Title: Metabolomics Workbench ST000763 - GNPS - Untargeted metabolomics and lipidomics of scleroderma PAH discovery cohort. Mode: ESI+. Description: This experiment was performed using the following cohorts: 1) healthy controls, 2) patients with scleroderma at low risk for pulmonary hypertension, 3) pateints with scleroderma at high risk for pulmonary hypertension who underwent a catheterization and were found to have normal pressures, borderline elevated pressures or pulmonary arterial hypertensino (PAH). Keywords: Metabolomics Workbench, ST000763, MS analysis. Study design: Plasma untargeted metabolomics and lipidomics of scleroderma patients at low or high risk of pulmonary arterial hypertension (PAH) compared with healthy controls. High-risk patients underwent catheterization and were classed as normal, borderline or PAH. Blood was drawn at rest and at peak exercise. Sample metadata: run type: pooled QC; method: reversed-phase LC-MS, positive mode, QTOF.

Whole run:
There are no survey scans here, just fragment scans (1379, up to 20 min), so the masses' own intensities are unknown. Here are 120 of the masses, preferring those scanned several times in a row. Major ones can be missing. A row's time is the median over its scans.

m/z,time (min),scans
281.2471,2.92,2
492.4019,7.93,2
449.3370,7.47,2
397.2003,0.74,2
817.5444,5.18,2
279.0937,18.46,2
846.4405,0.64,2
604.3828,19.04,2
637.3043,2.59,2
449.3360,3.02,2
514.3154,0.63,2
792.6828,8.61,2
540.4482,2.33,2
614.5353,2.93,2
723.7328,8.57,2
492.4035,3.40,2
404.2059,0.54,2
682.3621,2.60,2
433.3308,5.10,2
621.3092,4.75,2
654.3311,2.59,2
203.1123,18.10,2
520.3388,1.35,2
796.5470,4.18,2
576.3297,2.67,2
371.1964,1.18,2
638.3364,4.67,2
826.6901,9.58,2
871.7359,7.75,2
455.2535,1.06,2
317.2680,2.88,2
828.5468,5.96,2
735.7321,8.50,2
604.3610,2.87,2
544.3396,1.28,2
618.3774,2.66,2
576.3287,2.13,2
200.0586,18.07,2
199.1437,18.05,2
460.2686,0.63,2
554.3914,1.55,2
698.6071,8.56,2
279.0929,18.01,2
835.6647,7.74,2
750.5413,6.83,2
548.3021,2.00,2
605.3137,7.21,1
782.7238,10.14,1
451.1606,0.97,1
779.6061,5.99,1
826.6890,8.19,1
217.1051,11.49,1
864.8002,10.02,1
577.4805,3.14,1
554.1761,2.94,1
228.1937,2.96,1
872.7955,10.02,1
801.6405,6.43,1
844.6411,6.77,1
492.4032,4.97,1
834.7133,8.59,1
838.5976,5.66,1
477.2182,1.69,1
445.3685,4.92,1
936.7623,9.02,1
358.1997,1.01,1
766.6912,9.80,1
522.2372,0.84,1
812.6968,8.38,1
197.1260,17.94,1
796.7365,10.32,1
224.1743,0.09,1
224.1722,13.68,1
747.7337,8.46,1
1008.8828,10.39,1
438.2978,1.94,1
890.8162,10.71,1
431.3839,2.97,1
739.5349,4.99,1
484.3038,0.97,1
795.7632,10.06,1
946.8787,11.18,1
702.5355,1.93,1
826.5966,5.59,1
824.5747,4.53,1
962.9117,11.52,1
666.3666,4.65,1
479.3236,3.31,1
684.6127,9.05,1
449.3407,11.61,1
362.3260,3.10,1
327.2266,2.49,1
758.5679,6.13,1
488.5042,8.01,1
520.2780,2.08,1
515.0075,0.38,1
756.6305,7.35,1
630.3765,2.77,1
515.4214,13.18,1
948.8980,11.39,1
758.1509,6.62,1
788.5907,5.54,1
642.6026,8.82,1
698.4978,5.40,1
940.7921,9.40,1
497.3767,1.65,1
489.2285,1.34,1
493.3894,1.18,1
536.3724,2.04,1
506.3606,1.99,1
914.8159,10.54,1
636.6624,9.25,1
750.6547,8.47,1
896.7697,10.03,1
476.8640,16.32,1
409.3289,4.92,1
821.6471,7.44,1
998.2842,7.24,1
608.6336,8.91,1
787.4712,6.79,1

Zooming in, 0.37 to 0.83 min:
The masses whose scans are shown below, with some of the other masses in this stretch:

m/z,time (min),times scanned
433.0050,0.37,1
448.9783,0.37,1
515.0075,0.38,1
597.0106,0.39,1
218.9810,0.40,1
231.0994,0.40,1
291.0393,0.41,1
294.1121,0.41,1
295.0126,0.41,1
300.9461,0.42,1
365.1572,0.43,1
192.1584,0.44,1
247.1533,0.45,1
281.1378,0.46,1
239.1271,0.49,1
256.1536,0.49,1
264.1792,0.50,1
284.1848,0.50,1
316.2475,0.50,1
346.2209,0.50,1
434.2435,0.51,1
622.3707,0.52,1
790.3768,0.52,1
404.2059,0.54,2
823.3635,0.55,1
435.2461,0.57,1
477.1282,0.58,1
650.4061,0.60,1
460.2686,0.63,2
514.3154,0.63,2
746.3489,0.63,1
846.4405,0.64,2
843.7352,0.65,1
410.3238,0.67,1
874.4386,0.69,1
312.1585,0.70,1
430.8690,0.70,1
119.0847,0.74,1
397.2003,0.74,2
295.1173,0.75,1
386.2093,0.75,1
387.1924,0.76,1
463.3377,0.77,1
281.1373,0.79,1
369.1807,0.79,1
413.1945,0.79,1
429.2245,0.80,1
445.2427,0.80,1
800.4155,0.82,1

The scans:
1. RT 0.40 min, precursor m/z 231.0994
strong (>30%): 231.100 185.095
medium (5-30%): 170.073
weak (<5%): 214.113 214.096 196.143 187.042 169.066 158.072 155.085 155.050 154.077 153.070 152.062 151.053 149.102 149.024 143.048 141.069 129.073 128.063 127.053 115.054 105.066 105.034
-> Precursor loses CH2O2 to 185.095. Candidate ion formulas, none certain: C12H16NaO3+, score 0.12.

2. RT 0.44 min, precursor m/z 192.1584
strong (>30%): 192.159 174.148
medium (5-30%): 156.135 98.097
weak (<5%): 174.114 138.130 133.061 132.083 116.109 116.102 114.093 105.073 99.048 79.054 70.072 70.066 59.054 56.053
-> Triisopropanolamine, C9H21NO3, [M+H]+, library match (level 2). SMILES CC(O)CN(CC(C)O)CC(C)O Regioisomers cannot be ruled out by MS2.
Peak formulas, by exact mass:
98.097 C6H12N+
174.148 C9H20NO2+ (H2O lost)
192.159 precursor

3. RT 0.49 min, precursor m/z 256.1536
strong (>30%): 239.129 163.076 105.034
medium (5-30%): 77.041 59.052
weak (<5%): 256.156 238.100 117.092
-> The ion is C13H22NO4+. Likely class: Benzene and substituted derivatives.
Peak formulas, by exact mass:
105.034 C7H5O+
163.076 C10H11O2+
239.129 C13H19O4+ (NH3 lost)
256.156 precursor

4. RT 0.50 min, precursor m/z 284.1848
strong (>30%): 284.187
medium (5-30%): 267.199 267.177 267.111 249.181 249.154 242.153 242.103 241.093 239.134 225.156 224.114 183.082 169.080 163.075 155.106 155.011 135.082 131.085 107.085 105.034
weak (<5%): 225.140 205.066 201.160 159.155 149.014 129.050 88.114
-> Tentative composition C15H26NO4+.

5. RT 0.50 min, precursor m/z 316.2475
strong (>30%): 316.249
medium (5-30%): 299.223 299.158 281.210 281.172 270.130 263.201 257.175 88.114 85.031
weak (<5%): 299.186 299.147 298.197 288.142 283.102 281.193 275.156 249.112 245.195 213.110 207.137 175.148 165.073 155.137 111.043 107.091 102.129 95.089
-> Tentative composition C17H34NO4+.

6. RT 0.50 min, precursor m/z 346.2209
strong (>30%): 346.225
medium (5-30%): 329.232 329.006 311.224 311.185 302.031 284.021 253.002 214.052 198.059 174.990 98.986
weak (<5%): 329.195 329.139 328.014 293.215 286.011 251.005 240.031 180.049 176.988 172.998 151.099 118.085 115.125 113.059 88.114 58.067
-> Tentative composition C17H32NO6+. This spectrum alone may not be enough to confirm it.

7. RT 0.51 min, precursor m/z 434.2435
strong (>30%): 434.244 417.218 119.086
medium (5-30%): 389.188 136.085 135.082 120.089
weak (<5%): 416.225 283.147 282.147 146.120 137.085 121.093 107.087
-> Tentative composition C26H32N3O3+. A better scan would help confirm this.
Peak formulas, by exact mass:
119.086 C9H11+
389.188 C24H25N2O3+ (C2H7N lost)
417.218 C26H29N2O3+ (NH3 lost)
434.244 precursor

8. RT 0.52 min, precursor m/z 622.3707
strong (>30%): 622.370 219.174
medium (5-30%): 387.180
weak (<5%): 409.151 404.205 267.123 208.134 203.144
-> Tentative composition C30H54NO12+.

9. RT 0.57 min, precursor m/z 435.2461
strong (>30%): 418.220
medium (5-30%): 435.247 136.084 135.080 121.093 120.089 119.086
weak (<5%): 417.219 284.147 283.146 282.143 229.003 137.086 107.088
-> Precursor loses NH3 to 418.220. By mass alone: 119.086 C9H11+.

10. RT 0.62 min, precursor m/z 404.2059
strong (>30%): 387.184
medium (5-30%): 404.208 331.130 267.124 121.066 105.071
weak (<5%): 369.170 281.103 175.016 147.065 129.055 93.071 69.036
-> Tentative composition C22H30NO6+.
Possible structures for C22H26O6 [M+NH4]+ (probability):
Cc1ccc(C2OC3COC(c4ccc(C)cc4)OC3C(C(O)CO)O2)cc1 0.46
other 0.54
Peak formulas, by exact mass:
121.066 C8H9O+
267.124 C14H19O5+ (C8H11NO lost)
387.184 C22H27O6+ (NH3 lost)
404.208 precursor

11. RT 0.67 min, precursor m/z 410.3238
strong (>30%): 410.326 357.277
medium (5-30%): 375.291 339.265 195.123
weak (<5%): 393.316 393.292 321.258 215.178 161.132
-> The ion is C24H44NO4+. A better scan would help confirm this.

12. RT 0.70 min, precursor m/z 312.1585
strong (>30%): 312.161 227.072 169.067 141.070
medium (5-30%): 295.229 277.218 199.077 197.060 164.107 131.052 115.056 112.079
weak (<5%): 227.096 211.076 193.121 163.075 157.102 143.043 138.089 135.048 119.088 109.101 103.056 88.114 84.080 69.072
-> The ion is C19H22NO3+. A better scan would help confirm this.

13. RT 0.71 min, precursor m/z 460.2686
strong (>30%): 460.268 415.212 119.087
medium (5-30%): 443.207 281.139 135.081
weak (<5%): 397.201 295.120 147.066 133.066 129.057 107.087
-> Tentative composition C26H38NO6+.
Peak formulas, by exact mass:
119.087 C9H11+
135.081 C9H11O+
281.139 C15H21O5+ (C11H17NO lost)
415.212 C24H31O6+ (C2H7N lost)
460.268 precursor

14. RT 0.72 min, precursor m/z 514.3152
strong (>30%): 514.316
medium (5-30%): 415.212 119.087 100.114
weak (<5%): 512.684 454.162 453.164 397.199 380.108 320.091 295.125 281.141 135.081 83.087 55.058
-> By mass alone: 135.081 C9H11O+, 119.087 C9H11+.

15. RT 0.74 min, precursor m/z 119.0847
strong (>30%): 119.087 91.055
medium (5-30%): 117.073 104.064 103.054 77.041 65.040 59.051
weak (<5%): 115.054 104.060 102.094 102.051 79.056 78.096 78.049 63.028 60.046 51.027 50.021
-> Tentative composition C9H11+. May be an in-source fragment.

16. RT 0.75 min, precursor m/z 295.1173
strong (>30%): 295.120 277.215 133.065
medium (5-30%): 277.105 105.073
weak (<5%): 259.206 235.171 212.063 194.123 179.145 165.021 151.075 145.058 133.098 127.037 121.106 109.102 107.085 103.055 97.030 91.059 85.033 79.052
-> Tentative composition C15H19O6+. A better scan would help confirm this.
Peak formulas, by exact mass:
109.102 C8H13+ (C7H6O6 lost)
133.065 C9H9O+ (C6H10O5 lost)
151.075 C9H11O2+ (C6H8O4 lost)
179.145 C12H19O+ (C3O5 lost)
295.120 precursor

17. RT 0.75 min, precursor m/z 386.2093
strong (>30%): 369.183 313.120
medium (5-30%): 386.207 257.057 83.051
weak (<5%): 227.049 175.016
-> Tentative composition C19H33NO5P+.
Peak formulas, by exact mass:
175.016 C6H8O4P+
257.057 C11H14O5P+ (C8H19N lost)
313.120 C15H22O5P+ (C4H11N lost)
369.183 C19H30O5P+ (NH3 lost)
386.207 precursor

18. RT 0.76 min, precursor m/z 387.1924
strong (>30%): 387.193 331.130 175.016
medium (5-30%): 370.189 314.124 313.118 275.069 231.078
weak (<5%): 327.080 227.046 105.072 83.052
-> Tentative composition C21H27N2O5+. A better scan would help confirm this.
Peak formulas, by exact mass:
231.078 C12H11N2O3+ (C9H16O2 lost)
313.118 C17H17N2O4+ (C4H10O lost)
331.130 C17H19N2O5+ (C4H8 lost)
370.189 C21H26N2O4+•
387.193 precursor

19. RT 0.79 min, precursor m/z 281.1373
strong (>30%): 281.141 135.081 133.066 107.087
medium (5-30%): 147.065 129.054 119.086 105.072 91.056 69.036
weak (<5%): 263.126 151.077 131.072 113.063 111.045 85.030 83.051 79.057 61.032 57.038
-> Precursor loses C6H10O4 to 135.081. Candidate ion formulas, none certain: C15H21O5+, score 0.90. Top candidate: [M+H]+ of C15H20O5. Assuming C15H21O5+: fragments: 147.065 C6H11O4+, 135.081 C9H11O+, 133.066 C9H9O+, 129.054 C6H9O3+, 119.086 C9H11+, 107.087 C8H11+.

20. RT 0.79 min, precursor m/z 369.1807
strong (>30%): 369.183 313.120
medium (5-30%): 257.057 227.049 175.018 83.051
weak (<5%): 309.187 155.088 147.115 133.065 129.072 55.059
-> Tentative composition C21H25N2O4+.
Peak formulas, by exact mass:
257.057 C13H9N2O4+ (C8H16 lost)
313.120 C17H17N2O4+ (C4H8 lost)
369.183 precursor

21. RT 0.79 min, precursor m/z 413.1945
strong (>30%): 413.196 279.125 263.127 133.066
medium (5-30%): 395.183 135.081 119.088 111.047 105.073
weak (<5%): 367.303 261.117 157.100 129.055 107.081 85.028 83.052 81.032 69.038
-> C24H29O6+; most likely C24H28O6 as [M+H]+. No structure assigned.
Peak formulas, by exact mass:
133.066 C9H9O+
135.081 C9H11O+
263.127 C15H19O4+ (C9H10O2 lost)
279.125 C15H19O5+ (C9H10O lost)
413.196 precursor

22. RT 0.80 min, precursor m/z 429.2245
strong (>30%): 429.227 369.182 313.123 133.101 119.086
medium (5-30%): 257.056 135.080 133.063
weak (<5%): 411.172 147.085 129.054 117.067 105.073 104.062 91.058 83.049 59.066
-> By mass alone: 133.101 C10H13+, 119.086 C9H11+.

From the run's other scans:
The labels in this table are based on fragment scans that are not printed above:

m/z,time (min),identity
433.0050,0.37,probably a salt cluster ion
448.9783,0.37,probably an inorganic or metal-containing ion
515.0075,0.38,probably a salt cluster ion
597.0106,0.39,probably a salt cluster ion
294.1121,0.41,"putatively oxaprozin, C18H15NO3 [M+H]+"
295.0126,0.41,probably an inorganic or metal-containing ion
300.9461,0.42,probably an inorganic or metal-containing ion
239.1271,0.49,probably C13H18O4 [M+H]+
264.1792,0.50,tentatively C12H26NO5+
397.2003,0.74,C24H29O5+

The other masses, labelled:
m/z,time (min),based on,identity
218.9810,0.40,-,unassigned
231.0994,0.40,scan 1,unassigned
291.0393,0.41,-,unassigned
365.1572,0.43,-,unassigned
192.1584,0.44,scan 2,"putatively Triisopropanolamine, C9H21NO3 [M+H]+, usually a lab contaminant"
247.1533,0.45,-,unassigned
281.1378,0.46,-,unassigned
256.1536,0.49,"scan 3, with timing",probably [M+NH4]+ of the molecule that gives 239.1271 (C13H18O4)
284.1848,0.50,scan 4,tentatively C15H26NO4+
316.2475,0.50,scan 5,tentatively C17H34NO4+
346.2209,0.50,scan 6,tentatively C17H32NO6+
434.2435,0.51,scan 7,tentatively C26H32N3O3+
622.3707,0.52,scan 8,perhaps an isotope peak of C30H54NO12+
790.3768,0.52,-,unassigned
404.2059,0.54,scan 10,tentatively C22H30NO6+
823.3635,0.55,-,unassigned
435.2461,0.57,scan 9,unassigned
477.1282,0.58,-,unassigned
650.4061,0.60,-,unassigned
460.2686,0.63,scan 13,tentatively C26H38NO6+
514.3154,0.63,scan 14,unassigned
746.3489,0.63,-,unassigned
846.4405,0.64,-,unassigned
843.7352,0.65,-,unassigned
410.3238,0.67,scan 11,probably C24H44NO4+
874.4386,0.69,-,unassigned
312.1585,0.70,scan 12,probably C19H22NO3+
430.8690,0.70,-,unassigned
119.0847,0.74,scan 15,tentatively C9H11+
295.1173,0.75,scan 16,tentatively C15H19O6+
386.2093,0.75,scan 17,tentatively C19H33NO5P+
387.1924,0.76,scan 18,tentatively C21H27N2O5+
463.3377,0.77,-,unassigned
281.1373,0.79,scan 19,unassigned
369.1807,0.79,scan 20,tentatively C21H25N2O4+
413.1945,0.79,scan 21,probably C24H28O6 [M+H]+
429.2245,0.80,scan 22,unassigned
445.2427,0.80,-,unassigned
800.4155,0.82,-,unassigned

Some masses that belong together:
- At 0.49 min, 2 masses probably come from one molecule, C13H18O4: 239.1271 [M+H]+ and 256.1536 [M+NH4]+.